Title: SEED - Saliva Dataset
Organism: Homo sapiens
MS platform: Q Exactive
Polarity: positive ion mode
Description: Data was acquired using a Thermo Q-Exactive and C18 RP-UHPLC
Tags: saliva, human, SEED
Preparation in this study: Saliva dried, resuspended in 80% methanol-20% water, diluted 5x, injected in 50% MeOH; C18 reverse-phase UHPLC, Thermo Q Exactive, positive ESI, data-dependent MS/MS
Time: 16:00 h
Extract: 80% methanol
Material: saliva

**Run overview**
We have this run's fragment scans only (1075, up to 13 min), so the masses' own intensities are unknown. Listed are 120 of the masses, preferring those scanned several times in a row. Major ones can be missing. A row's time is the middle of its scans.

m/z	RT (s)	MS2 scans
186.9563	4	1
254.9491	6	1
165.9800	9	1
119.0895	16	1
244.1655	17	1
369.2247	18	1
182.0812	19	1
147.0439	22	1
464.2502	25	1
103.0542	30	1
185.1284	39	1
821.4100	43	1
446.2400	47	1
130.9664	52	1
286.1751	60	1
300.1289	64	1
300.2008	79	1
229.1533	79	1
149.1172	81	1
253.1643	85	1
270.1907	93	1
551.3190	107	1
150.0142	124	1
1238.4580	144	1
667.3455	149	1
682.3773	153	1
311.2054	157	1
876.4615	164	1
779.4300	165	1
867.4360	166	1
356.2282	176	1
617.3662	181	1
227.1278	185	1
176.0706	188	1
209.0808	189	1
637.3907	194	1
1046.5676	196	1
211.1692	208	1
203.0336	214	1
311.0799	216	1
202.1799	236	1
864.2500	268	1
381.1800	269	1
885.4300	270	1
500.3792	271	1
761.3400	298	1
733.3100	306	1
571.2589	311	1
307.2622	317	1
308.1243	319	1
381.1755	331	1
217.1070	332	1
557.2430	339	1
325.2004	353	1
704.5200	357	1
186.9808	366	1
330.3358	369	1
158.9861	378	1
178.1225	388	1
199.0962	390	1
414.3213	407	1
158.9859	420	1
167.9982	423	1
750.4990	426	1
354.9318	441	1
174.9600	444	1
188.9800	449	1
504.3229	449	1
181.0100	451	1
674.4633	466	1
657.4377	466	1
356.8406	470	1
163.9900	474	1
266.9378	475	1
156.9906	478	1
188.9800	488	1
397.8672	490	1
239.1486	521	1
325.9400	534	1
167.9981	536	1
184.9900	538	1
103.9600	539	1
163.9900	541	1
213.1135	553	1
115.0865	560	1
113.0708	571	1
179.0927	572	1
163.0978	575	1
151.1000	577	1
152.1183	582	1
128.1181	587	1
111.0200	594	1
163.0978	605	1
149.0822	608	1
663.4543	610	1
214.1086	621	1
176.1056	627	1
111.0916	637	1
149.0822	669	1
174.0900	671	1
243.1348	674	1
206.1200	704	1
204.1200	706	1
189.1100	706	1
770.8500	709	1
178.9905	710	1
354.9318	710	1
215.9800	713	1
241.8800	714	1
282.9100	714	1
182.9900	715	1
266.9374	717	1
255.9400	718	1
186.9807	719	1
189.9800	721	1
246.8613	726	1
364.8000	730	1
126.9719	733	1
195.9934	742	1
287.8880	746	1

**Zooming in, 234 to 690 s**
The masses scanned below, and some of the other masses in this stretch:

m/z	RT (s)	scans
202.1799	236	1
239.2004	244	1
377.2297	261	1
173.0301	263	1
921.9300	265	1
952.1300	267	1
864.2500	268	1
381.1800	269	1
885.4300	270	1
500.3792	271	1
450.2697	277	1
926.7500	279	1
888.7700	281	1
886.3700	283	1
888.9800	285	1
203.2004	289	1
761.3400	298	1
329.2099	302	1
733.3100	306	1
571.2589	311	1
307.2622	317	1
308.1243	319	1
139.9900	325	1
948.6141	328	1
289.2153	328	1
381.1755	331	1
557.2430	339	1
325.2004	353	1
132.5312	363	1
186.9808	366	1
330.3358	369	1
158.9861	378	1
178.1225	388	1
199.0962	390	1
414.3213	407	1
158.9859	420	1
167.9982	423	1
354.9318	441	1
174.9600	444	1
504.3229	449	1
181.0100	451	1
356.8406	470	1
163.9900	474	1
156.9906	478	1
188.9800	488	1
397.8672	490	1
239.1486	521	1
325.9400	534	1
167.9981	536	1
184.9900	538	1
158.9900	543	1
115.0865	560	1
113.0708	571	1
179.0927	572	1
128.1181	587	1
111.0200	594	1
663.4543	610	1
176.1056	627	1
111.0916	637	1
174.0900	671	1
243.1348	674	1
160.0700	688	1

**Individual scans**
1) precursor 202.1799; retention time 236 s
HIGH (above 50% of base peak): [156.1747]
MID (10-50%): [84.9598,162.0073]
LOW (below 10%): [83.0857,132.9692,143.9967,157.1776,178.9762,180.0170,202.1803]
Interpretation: C11H24NO2+; most likely C11H23NO2 as [M+H]+. No structure assigned.
Fragment ions: 202.1803 C11H24NO2+ (precursor) | 156.1747 C10H22N+ (CH2O2 lost) | 83.0857 C6H11+
Candidates for C11H23NO2 [M+H]+, with the chance of each: 2-aminoundecanoic acid, CCCCCCCCCC(N)C(=O)O: 0.45 | CC(C)CCCCCCC(N)C(=O)O (in silico): 0.07 | something else: 0.48

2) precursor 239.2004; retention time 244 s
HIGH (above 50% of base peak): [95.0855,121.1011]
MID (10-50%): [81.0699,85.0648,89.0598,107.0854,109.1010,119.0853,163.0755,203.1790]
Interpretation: Ion formula C15H27O2+; adduct and structure open. A better scan would help confirm this.
Fragment ions: 203.1790 C15H23+ (2 H2O lost) | 121.1011 C9H13+ | 119.0853 C9H11+ | 109.1010 C8H13+ | 107.0854 C8H11+ | 95.0855 C7H11+ | 85.0648 C5H9O+ | 81.0699 C6H9+

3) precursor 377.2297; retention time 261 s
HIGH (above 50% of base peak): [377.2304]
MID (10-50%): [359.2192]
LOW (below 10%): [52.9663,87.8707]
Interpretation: Ion formula C20H34NaO5+; adduct and structure open.
Fragment ions: 377.2304 C20H34NaO5+ (precursor) | 359.2192 C20H32NaO4+ (H2O lost)

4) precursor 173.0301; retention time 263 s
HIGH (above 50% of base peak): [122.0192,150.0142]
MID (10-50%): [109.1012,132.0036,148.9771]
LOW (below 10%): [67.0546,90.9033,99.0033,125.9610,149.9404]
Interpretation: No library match. No formula scored well.

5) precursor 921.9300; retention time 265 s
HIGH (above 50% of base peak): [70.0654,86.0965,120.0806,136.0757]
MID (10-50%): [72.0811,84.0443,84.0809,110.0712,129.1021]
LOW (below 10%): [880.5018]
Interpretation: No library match. No formula scored well. By mass alone: 136.0757 C8H10NO+, 129.1021 C6H13N2O+, 120.0806 C8H10N+, 110.0712 C5H8N3+, 86.0965 C5H12N+, 84.0809 C5H10N+, 84.0443 C4H6NO+, 72.0811 C4H10N+, 70.0654 C4H8N+.

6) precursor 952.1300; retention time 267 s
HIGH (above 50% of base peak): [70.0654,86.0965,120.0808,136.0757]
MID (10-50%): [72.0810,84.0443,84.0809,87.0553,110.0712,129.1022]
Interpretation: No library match. No formula scored well. By mass alone: 136.0757 C8H10NO+, 129.1022 C6H13N2O+, 120.0808 C8H10N+, 110.0712 C5H8N3+, 87.0553 C3H7N2O+, 86.0965 C5H12N+, 84.0809 C5H10N+, 84.0443 C4H6NO+, 72.0810 C4H10N+, 70.0654 C4H8N+.

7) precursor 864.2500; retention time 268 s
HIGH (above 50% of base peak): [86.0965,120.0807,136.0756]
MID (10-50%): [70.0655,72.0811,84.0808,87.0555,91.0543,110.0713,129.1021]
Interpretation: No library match. No formula scored well. By mass alone: 136.0756 C8H10NO+, 129.1021 C6H13N2O+, 120.0807 C8H10N+, 110.0713 C5H8N3+, 91.0543 C7H7+, 87.0555 C3H7N2O+, 86.0965 C5H12N+, 84.0808 C5H10N+, 72.0811 C4H10N+, 70.0655 C4H8N+.

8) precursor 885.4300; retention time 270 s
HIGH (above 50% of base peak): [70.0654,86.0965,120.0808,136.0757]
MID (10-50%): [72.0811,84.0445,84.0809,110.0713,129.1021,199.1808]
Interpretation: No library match. No formula scored well. By mass alone: 136.0757 C8H10NO+, 129.1021 C6H13N2O+, 120.0808 C8H10N+, 110.0713 C5H8N3+, 86.0965 C5H12N+, 84.0809 C5H10N+, 84.0445 C4H6NO+, 72.0811 C4H10N+, 70.0654 C4H8N+.

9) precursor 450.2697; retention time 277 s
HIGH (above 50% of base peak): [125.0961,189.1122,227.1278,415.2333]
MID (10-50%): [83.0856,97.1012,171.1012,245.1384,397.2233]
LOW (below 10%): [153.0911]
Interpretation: Ion formula probably C21H40NO9+.
Fragment ions: 415.2333 C21H35O8+ (H2O + NH3 lost) | 397.2233 C21H33O7+ (2 H2O + NH3 lost) | 245.1384 C12H21O5+ | 227.1278 C12H19O4+ | 189.1122 C9H17O4+ | 171.1012 C9H15O3+ | 153.0911 C9H13O2+ | 125.0961 C8H13O+ | 97.1012 C7H13+ | 83.0856 C6H11+

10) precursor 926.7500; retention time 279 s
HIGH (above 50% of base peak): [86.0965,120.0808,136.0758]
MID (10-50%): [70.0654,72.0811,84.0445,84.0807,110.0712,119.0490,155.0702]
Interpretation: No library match. No formula scored well. By mass alone: 155.0702 C8H11O3+, 136.0758 C8H10NO+, 120.0808 C8H10N+, 110.0712 C5H8N3+, 86.0965 C5H12N+, 84.0807 C5H10N+, 84.0445 C4H6NO+, 72.0811 C4H10N+, 70.0654 C4H8N+.

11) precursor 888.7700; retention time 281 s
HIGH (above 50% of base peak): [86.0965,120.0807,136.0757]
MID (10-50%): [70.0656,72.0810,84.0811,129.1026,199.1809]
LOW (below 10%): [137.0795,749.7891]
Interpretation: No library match. No formula scored well. By mass alone: 136.0757 C8H10NO+, 129.1026 C6H13N2O+, 120.0807 C8H10N+, 86.0965 C5H12N+, 84.0811 C5H10N+, 72.0810 C4H10N+, 70.0656 C4H8N+.

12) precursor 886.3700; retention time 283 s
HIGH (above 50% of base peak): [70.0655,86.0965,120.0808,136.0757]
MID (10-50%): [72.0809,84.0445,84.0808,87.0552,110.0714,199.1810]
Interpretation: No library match. No formula scored well. By mass alone: 136.0757 C8H10NO+, 120.0808 C8H10N+, 110.0714 C5H8N3+, 87.0552 C3H7N2O+, 86.0965 C5H12N+, 84.0808 C5H10N+, 84.0445 C4H6NO+, 72.0809 C4H10N+, 70.0655 C4H8N+.

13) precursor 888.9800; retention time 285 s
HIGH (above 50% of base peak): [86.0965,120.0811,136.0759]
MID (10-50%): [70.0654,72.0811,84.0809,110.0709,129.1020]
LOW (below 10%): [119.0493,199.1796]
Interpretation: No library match. No formula scored well. By mass alone: 136.0759 C8H10NO+, 129.1020 C6H13N2O+, 120.0811 C8H10N+, 110.0709 C5H8N3+, 86.0965 C5H12N+, 84.0809 C5H10N+, 72.0811 C4H10N+, 70.0654 C4H8N+.

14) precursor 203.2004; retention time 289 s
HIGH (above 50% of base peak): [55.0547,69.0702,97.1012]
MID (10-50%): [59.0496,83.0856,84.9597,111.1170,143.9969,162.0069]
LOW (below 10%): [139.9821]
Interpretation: C12H27O2+; most likely C12H26O2 as [M+H]+. No structure assigned.
Fragment ions: 111.1170 C8H15+ | 97.1012 C7H13+ | 83.0856 C6H11+ | 69.0702 C5H9+ | 59.0496 C3H7O+ | 55.0547 C4H7+

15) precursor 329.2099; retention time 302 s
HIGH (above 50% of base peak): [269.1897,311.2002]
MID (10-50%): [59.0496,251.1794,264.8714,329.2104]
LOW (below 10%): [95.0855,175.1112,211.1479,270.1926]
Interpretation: C21H29O3+; most likely C21H28O3 as [M+H]+. No structure assigned.
Fragment ions: 329.2104 C21H29O3+ (precursor) | 311.2002 C21H27O2+ (H2O lost) | 269.1897 C19H25O+ (C2H4O2 lost) | 251.1794 C19H23+ (C2H6O3 lost) | 211.1479 C16H19+ | 175.1112 C12H15O+ | 95.0855 C7H11+ | 59.0496 C3H7O+

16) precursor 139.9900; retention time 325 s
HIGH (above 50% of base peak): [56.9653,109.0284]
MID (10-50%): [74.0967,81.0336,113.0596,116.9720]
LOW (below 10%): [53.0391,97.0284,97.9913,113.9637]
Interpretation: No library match. No formula scored well.

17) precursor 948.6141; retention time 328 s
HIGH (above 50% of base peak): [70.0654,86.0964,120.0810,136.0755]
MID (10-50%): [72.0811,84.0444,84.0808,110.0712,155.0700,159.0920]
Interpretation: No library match. No formula scored well. By mass alone: 159.0920 C10H11N2+, 155.0700 C8H11O3+, 136.0755 C8H10NO+, 120.0810 C8H10N+, 110.0712 C5H8N3+, 86.0964 C5H12N+, 84.0808 C5H10N+, 84.0444 C4H6NO+, 72.0811 C4H10N+, 70.0654 C4H8N+.

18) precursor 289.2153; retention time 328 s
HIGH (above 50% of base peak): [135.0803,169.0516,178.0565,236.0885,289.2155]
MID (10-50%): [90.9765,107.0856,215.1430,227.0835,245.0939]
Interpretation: Ion formula probably C19H29O2+. A better scan would help confirm this. Much of the strong signal is not assigned to this ion.

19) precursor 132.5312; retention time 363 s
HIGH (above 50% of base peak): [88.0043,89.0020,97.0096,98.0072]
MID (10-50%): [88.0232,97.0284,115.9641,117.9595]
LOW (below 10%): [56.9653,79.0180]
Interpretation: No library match. No formula scored well.

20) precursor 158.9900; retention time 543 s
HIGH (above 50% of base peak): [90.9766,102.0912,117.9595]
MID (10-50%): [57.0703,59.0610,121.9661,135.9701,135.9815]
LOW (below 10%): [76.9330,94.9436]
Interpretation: Likely inorganic or metal-containing ion.

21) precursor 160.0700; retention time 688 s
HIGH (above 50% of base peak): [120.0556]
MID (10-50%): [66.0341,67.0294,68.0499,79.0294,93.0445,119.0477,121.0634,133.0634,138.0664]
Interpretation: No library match. No formula scored well. By mass alone: 93.0445 C5H5N2+.

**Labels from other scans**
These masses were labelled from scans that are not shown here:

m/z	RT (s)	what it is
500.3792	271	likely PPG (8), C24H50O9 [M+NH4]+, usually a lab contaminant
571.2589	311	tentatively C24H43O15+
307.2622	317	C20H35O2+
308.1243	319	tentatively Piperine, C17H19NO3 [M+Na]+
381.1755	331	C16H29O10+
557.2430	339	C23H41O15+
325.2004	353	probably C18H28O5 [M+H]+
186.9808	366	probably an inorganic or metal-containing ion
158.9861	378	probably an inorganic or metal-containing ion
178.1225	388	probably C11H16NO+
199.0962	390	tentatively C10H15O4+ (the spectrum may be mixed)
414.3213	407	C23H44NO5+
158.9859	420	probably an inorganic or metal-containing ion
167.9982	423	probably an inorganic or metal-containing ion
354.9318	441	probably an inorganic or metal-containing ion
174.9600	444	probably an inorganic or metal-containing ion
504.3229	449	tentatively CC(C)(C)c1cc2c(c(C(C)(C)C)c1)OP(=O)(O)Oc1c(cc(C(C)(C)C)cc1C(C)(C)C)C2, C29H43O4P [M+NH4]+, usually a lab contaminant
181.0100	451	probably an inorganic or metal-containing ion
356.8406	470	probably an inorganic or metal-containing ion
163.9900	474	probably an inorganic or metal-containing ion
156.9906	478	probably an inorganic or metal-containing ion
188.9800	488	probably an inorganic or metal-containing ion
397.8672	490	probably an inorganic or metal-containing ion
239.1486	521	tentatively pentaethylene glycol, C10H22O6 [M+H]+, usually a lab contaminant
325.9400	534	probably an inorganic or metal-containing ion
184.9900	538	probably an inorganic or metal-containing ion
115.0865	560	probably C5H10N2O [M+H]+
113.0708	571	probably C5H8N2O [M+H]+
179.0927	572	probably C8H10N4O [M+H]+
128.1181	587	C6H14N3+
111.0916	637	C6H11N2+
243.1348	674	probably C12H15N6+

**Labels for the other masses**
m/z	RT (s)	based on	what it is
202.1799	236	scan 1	probably C11H23NO2 [M+H]+
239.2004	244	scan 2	probably C15H27O2+
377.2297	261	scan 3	C20H34NaO5+
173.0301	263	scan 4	unassigned
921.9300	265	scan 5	unassigned
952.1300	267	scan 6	unassigned
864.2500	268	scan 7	unassigned
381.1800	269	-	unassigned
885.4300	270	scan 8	unassigned
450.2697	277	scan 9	tentatively C21H40NO9+
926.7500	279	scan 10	unassigned
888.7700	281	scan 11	unassigned
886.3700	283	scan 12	unassigned
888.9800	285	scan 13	unassigned
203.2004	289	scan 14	probably C12H26O2 [M+H]+
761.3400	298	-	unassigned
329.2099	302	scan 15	probably C21H28O3 [M+H]+
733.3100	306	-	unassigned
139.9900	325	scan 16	unassigned
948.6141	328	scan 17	unassigned
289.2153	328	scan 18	tentatively C19H29O2+ (the spectrum may be mixed)
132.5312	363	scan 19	unassigned
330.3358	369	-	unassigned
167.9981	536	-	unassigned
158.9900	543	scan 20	probably an inorganic or metal-containing ion
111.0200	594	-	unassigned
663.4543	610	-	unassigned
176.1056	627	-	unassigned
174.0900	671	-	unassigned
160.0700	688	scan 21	unassigned